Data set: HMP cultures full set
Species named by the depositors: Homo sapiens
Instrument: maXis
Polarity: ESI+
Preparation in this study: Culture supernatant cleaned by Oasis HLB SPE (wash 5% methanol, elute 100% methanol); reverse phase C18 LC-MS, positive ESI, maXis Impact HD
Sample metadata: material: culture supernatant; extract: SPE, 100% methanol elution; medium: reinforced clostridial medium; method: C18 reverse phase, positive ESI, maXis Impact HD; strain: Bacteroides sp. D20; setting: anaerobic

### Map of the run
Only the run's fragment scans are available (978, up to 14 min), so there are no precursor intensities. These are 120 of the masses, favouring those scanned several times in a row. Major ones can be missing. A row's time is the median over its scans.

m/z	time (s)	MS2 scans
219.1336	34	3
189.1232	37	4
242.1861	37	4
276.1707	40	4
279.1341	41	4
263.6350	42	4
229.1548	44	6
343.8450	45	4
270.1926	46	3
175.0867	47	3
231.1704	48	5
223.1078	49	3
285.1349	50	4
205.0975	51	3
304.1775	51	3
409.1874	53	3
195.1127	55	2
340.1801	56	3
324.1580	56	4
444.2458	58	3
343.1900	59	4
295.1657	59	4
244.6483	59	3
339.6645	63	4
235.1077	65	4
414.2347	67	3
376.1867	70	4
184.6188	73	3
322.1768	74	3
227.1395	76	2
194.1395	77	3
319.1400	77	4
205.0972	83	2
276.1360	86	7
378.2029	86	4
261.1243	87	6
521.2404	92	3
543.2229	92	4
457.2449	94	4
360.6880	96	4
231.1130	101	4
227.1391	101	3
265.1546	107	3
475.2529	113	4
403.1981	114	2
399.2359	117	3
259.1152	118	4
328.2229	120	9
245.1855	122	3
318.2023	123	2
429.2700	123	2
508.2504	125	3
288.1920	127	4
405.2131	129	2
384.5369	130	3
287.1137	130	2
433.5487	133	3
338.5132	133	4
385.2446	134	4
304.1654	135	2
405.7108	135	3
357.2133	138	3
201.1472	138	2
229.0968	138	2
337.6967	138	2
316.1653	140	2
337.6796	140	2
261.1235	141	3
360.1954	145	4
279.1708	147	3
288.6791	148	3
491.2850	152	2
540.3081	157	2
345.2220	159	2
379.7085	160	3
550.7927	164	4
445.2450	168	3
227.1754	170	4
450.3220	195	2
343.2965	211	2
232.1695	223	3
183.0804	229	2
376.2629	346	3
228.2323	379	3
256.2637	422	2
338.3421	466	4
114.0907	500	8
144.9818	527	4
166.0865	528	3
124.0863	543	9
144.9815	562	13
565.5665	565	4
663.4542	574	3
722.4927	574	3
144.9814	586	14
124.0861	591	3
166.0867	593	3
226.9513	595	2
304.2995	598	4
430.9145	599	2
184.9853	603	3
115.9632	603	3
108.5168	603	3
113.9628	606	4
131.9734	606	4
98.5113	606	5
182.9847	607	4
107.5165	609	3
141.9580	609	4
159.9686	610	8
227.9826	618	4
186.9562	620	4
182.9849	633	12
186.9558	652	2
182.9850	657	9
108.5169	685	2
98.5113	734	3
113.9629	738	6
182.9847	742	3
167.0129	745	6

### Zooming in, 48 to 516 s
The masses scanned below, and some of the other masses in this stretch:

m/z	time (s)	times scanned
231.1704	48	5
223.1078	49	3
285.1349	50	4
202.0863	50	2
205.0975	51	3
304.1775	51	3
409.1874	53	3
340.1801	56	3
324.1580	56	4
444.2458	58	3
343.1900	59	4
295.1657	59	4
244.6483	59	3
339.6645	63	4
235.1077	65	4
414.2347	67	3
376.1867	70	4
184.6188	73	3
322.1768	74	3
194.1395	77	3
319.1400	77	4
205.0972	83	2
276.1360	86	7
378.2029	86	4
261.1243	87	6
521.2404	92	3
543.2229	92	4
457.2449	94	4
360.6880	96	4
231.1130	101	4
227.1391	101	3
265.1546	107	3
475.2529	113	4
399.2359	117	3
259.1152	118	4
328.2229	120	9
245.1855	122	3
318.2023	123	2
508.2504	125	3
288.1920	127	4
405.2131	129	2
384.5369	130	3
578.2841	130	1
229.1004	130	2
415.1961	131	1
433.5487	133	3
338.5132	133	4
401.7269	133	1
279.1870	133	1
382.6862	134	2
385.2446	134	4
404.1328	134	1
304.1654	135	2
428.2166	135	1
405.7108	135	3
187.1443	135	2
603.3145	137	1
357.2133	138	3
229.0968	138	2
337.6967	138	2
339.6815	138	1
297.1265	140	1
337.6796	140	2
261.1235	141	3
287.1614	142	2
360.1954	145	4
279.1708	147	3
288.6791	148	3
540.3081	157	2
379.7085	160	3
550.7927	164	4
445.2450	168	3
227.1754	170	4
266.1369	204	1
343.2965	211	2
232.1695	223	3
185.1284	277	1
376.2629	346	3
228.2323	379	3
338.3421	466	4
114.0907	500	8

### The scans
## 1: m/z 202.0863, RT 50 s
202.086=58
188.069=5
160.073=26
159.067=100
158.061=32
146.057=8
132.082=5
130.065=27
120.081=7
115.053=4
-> Composition C12H12NO2+; not identified further. This scan alone may not settle the call. (p = 0.96).
Peaks:
120.081 C8H10N+
130.065 C9H8N+
159.067 C10H9NO+•
188.069 C11H10NO2+
202.086 C12H12NO2+ precursor
Structure candidates for C12H13NO3 [M+H-H2O]+, most likely first:
0.06 COC(=O)C(O)Cc1c[nH]c2ccccc12
0.04 alpha-Methoxy-1H-indole-3-propanoic acid, COC(Cc1c[nH]c2ccccc12)C(=O)O
0.90 other

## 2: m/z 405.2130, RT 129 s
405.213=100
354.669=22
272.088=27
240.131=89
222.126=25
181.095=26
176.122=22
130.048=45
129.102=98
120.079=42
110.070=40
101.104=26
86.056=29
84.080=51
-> Best ion formula, uncertain: C20H29N4O5+. This scan alone may not settle the call. (p = 0.79).
Peaks:
84.080 C5H10N+
110.070 C5H8N3+
120.079 C8H10N+
129.102 C6H13N2O+
222.126 C16H16N+
272.088 C13H12N4O3+•
405.213 C20H29N4O5+ precursor

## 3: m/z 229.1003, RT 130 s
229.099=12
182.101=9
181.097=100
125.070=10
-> [M+H]+ of C10H16N2O2S; a weak lead is cyclo(methionylpropyl), CSCCC1NC(=O)C2CCCN2C1=O or something close to it. (p = 0.60).
Peaks:
125.070 C6H9N2O+
181.097 C9H13N2O2+
229.099 C10H17N2O2S+ precursor

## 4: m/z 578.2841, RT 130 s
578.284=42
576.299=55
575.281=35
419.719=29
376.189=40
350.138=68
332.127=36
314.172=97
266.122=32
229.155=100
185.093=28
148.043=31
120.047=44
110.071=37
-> Ion C24H44N5O9S+, likely [M+H]+ of C24H43N5O9S; structure open. (p = 0.83).
Peaks:
110.071 C5H8N3+
120.047 C4H10NOS+
148.043 C5H10NO2S+
185.093 C11H11N3+•
229.155 C11H21N2O3+
332.127 C13H22N3O5S+
350.138 C13H24N3O6S+
376.189 C16H30N3O5S+
578.284 C24H44N5O9S+ precursor
Structure candidates for C24H43N5O9S [M+H]+, most likely first:
0.07 CC(C)CC(NC(=O)C1CCCN1C(=O)C(CCS(C)=O)NC(=O)C(NC(=O)C(N)C(C)O)C(C)O)C(=O)O (in silico)
0.03 CCC(C)C(NC(=O)C1CCCN1C(=O)C(CCS(C)=O)NC(=O)C(NC(=O)C(N)C(C)O)C(C)O)C(=O)O (in silico)
0.90 other

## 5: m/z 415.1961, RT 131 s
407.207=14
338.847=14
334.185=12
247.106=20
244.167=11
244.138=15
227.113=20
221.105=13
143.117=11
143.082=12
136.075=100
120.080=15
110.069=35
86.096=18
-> Small ions: 120.080 C8H10N+, 86.096 C5H12N+.

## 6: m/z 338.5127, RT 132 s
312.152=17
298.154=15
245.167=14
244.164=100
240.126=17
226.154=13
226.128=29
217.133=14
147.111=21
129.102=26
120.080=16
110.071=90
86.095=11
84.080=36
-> Small ions: 120.080 C8H10N+, 86.095 C5H12N+, 84.080 C5H10N+.

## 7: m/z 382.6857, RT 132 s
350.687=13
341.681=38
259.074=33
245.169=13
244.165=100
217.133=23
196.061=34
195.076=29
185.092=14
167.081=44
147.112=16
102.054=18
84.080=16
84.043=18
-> Small ions: 147.112 C6H15N2O2+, 102.054 C4H8NO2+, 84.080 C5H10N+.

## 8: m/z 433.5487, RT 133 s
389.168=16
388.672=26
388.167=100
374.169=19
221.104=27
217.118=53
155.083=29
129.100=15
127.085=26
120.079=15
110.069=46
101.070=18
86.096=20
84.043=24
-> Small ions: 101.070 C4H9N2O+, 86.096 C5H12N+.

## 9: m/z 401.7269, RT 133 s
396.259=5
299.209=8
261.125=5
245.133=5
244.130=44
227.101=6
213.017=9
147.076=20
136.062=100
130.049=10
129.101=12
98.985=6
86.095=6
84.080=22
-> Small ions: 130.049 C5H8NO3+, 86.095 C5H12N+, 84.080 C5H10N+.

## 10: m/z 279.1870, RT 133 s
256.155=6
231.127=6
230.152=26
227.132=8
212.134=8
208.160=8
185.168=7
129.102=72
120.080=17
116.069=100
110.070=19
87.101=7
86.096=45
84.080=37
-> Small ions: 129.102 C6H13N2O+, 86.096 C5H12N+, 84.080 C5H10N+.

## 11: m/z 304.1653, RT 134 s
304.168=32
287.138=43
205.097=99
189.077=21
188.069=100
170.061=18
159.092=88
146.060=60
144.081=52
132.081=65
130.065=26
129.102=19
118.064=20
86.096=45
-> [M+H]+ of C16H21N3O3; a weak lead is tryptophylvaline, CC(C)C(NC(=O)C(N)Cc1c[nH]c2ccccc12)C(=O)O or something close to it. (p = 0.55).
Peaks:
86.096 C5H12N+
118.064 C8H8N+
129.102 C6H13N2O+
130.065 C9H8N+
132.081 C9H10N+
144.081 C10H10N+
146.060 C9H8NO+
159.092 C10H11N2+
188.069 C11H10NO2+
189.077 C11H11NO2+•
205.097 C11H13N2O2+
287.138 C16H19N2O3+
304.168 C16H22N3O3+ precursor

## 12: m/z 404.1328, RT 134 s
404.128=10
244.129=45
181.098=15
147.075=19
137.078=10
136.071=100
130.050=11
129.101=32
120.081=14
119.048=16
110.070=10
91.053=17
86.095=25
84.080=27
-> Ion C14H23N5O7P+, likely [M+H]+ of C14H22N5O7P; structure open. (p = 0.89). Likely class: Purine nucleotides. This scan alone may not settle the call.
Peaks:
84.080 C5H10N+
86.095 C5H12N+
91.053 C7H7+
110.070 C5H8N3+
120.081 C8H10N+
129.101 C6H13N2O+
130.050 C5H8NO3+
136.071 C3H10N3O3+
147.075 C5H11N2O3+
181.098 C7H18O3P+
404.128 C14H23N5O7P+ precursor

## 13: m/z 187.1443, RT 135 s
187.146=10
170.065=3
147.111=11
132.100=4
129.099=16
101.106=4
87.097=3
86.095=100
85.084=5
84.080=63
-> Ion C9H19N2O2+, likely [M+H]+ of C9H18N2O2; structure open. (p = 0.82). Likely class: Carboxylic acids and derivatives.
Peaks:
84.080 C5H10N+
86.095 C5H12N+
101.106 C5H13N2+
147.111 C6H15N2O2+

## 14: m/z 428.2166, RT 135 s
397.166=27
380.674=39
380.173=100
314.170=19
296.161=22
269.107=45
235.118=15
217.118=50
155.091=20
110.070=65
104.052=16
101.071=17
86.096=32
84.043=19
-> Small ions: 101.071 C4H9N2O+, 86.096 C5H12N+.

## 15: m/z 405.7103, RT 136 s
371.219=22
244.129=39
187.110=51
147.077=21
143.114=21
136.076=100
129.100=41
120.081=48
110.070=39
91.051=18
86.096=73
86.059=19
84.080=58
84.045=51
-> Small ions: 136.076 C8H10NO+, 120.081 C8H10N+, 86.096 C5H12N+, 86.059 C4H8NO+, 84.080 C5H10N+, 84.045 C4H6NO+.

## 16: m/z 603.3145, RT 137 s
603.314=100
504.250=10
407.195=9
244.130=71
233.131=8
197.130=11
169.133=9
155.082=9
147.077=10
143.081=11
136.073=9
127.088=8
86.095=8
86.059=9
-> Ion C29H43N6O8+, likely [M+H]+ of C29H42N6O8; structure open. This scan alone may not settle the call. (p = 0.70).
Peaks:
86.059 C4H8NO+
86.095 C5H12N+
143.081 C6H11N2O2+
147.077 C5H11N2O3+
155.082 C7H11N2O2+
169.133 C9H17N2O+
233.131 C18H17+
407.195 C24H27N2O4+
504.250 C27H32N6O4+•
603.314 C29H43N6O8+ precursor
Structure candidates for C29H42N6O8 [M+H]+, most likely first:
0.24 CC(C)C(N)C(=O)N1CCCC1C(=O)NC(Cc1ccc(O)cc1)C(=O)N1CCCC1C(=O)NC(CCC(N)=O)C(=O)O
0.03 CC(C)C(NC(=O)C1CCCN1)C(=O)NC(Cc1ccc(O)cc1)C(=O)NC(CCC(N)=O)C(=O)N1CCCC1C(=O)O (in silico)
0.73 other

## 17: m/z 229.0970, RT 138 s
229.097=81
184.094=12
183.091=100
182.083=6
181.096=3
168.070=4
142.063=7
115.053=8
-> [M+H]+ of C13H12N2O2, probably CC1=NC(C(=O)O)Cc2c1[nH]c1ccccc21. (p = 0.72).
Peaks:
115.053 C9H7+
183.091 C12H11N2+
229.097 C13H13N2O2+ precursor
Structure candidates for C13H12N2O2 [M+H]+, most likely first:
0.72 CC1=NC(C(=O)O)Cc2c1[nH]c1ccccc21
0.28 other

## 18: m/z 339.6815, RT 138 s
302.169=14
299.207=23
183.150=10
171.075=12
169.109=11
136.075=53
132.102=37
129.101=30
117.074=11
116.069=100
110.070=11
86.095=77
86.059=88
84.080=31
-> Small ions: 116.069 C5H10NO2+, 86.095 C5H12N+, 86.059 C4H8NO+, 84.080 C5H10N+.

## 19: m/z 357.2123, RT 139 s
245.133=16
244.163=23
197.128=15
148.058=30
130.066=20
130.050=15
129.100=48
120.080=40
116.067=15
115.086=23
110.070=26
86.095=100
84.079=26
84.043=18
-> Composition C16H29N4O5+; not identified further. This scan alone may not settle the call.

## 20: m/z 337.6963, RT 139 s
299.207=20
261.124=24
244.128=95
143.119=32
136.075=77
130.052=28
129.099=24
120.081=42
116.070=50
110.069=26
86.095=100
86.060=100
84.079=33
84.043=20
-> Small ions: 120.081 C8H10N+, 116.070 C5H10NO2+, 86.060 C4H8NO+.

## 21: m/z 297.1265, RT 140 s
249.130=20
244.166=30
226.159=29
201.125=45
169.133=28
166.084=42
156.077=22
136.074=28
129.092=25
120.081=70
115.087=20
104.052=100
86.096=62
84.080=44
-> Ion C14H21N2O3S+, likely [M+H]+ of C14H20N2O3S; structure open. (p = 0.89). Likely class: Carboxylic acids and derivatives. This scan alone may not settle the call.
Peaks:
84.080 C5H10N+
86.096 C5H12N+
104.052 C4H10NS+
115.087 C5H11N2O+
120.081 C8H10N+
136.074 C8H10NO+
166.084 C9H12NO2+
169.133 C9H17N2O+

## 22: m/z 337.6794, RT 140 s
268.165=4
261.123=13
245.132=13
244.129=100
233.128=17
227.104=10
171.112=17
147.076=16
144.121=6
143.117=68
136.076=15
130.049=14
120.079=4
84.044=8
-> Small ions: 136.076 C8H10NO+, 130.049 C5H8NO3+, 84.044 C4H6NO+.

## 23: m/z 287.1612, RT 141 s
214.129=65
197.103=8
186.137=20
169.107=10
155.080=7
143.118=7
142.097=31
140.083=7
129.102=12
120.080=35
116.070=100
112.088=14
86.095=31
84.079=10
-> Small ions: 143.118 C7H15N2O+, 120.080 C8H10N+, 116.070 C5H10NO2+, 86.095 C5H12N+.

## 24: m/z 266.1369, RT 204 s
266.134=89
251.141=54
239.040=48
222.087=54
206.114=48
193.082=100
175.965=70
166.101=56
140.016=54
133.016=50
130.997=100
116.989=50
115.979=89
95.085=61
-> Best ion formula, uncertain: C12H21NNaO4+. Another ion of the same compound would help confirm this.

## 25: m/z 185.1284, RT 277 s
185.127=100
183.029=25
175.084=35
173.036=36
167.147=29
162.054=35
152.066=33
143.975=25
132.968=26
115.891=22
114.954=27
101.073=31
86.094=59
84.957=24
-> Best ion formula, uncertain: C9H17N2O2+. Some main peaks are unassigned, so the spectrum may be mixed.

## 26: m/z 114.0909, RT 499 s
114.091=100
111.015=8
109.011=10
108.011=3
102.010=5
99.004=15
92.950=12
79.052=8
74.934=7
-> Best ion formula, uncertain: C6H12NO+.

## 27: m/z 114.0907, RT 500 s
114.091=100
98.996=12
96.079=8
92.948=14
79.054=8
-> Composition C6H12NO+; not identified further. This scan alone may not settle the call.

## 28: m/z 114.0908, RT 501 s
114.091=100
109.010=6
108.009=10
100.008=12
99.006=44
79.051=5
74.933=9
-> Best ion formula, uncertain: C6H12NO+.

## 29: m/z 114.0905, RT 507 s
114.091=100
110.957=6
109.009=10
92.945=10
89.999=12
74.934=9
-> Best ion formula, uncertain: C6H12NO+. This scan alone may not settle the call.

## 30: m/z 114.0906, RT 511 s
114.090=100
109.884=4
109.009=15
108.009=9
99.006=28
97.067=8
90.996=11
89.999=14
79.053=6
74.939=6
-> Best ion formula, uncertain: C6H12NO+. This scan alone may not settle the call.

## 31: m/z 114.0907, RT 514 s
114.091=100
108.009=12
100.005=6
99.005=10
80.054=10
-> Best ion formula, uncertain: C6H12NO+.

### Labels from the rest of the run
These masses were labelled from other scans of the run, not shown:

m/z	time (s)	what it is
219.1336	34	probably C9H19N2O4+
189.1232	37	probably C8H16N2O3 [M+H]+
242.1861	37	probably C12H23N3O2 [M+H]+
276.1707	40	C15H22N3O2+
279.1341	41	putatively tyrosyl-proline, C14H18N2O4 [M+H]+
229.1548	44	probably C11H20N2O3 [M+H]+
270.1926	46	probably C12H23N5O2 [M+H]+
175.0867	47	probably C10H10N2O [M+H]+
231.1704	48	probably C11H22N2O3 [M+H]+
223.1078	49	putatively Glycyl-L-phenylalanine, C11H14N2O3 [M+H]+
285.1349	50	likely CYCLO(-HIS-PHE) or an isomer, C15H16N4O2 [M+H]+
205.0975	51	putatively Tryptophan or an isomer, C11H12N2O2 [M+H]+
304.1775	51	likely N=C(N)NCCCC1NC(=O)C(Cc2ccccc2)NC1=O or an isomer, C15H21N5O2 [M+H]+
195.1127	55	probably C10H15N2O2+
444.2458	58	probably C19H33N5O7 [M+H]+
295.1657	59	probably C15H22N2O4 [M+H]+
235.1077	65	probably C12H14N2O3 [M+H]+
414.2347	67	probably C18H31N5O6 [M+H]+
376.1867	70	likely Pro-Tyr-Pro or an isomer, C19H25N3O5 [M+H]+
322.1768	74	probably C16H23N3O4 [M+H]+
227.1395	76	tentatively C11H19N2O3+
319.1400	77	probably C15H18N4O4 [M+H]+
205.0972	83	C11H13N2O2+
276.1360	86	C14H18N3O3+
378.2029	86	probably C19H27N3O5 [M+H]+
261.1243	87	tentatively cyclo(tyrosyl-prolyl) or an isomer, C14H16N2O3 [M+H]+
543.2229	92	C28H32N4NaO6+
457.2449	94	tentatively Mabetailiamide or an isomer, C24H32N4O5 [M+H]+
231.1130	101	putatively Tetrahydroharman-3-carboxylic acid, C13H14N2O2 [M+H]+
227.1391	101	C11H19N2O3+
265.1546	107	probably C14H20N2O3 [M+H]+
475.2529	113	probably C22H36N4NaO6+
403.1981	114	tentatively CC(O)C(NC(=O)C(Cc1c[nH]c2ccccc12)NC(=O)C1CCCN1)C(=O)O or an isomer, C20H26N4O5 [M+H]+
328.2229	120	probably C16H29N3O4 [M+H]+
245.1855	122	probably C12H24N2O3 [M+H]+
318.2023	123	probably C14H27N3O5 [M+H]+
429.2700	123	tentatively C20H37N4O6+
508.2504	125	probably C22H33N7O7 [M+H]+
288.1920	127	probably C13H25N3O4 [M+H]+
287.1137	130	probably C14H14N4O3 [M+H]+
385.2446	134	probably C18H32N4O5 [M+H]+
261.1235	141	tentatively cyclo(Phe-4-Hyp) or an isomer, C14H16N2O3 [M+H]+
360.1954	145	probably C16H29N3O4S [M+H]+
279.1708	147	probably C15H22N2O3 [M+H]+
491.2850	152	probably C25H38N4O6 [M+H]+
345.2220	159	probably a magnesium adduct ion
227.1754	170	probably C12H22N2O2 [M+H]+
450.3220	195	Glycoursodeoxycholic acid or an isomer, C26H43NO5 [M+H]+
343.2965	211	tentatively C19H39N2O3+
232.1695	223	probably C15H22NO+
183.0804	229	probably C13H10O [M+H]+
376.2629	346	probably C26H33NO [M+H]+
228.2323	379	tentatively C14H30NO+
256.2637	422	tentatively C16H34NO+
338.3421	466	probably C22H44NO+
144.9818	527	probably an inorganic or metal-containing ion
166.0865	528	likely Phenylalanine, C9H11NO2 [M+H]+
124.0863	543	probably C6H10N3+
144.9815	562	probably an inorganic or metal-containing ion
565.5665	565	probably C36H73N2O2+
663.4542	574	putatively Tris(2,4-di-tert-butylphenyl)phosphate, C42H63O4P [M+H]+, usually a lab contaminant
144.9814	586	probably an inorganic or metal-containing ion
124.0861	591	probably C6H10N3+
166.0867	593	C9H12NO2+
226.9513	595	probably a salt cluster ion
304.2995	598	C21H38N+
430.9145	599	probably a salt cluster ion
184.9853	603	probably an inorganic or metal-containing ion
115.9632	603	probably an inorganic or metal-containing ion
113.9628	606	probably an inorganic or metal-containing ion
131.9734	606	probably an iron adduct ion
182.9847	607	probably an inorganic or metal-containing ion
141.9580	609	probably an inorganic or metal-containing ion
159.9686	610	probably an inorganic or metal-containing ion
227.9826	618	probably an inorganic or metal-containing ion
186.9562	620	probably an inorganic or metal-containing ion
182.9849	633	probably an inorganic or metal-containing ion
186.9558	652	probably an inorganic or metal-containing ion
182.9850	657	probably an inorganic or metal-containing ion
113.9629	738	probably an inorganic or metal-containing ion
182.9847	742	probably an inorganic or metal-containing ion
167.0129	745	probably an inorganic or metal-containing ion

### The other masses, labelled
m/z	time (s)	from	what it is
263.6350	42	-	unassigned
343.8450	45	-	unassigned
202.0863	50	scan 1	probably C12H12NO2+
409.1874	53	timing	probably [2M+H]+ of the molecule that gives 205.0975 (putatively Tryptophan or an isomer)
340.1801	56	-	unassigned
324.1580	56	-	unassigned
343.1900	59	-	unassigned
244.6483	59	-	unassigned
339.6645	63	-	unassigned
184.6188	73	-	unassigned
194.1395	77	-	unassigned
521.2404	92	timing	probably [2M+H]+ of the molecule that gives 261.1243 (tentatively cyclo(tyrosyl-prolyl) or an isomer)
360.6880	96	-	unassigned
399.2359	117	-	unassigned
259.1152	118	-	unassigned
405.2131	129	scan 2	tentatively C20H29N4O5+
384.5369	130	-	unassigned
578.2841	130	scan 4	probably C24H43N5O9S [M+H]+
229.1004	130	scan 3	tentatively cyclo(methionylpropyl) or an isomer, C10H16N2O2S [M+H]+
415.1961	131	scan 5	unassigned
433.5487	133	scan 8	unassigned
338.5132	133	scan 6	unassigned
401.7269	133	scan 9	unassigned
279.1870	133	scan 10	unassigned
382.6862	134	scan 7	unassigned
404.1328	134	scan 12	probably C14H22N5O7P [M+H]+
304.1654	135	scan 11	tentatively tryptophylvaline or an isomer, C16H21N3O3 [M+H]+
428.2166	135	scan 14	unassigned
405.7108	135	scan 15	unassigned
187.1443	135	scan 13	probably C9H18N2O2 [M+H]+
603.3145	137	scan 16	probably C29H42N6O8 [M+H]+
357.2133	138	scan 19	probably C16H29N4O5+
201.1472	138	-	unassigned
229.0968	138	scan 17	likely CC1=NC(C(=O)O)Cc2c1[nH]c1ccccc21, C13H12N2O2 [M+H]+
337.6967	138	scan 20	unassigned
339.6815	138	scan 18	unassigned
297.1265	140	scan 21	probably C14H20N2O3S [M+H]+
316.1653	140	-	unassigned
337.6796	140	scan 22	unassigned
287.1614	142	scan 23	unassigned
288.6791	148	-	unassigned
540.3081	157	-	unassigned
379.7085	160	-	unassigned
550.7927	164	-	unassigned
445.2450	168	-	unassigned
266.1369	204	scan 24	tentatively C12H21NNaO4+
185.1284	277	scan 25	tentatively C9H17N2O2+ (the spectrum may be mixed)
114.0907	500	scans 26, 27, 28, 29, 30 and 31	tentatively C6H12NO+
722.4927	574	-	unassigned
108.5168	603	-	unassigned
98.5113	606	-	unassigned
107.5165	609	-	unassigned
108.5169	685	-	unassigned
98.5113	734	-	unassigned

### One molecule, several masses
- At 51 s, 2 masses probably come from one molecule, putatively Tryptophan or an isomer (C11H12N2O2): 205.0975 [M+H]+ and 409.1874 [2M+H]+.
- At 87 s, 2 masses probably come from one molecule, tentatively cyclo(tyrosyl-prolyl) or an isomer (C14H16N2O3): 261.1243 [M+H]+ and 521.2404 [2M+H]+.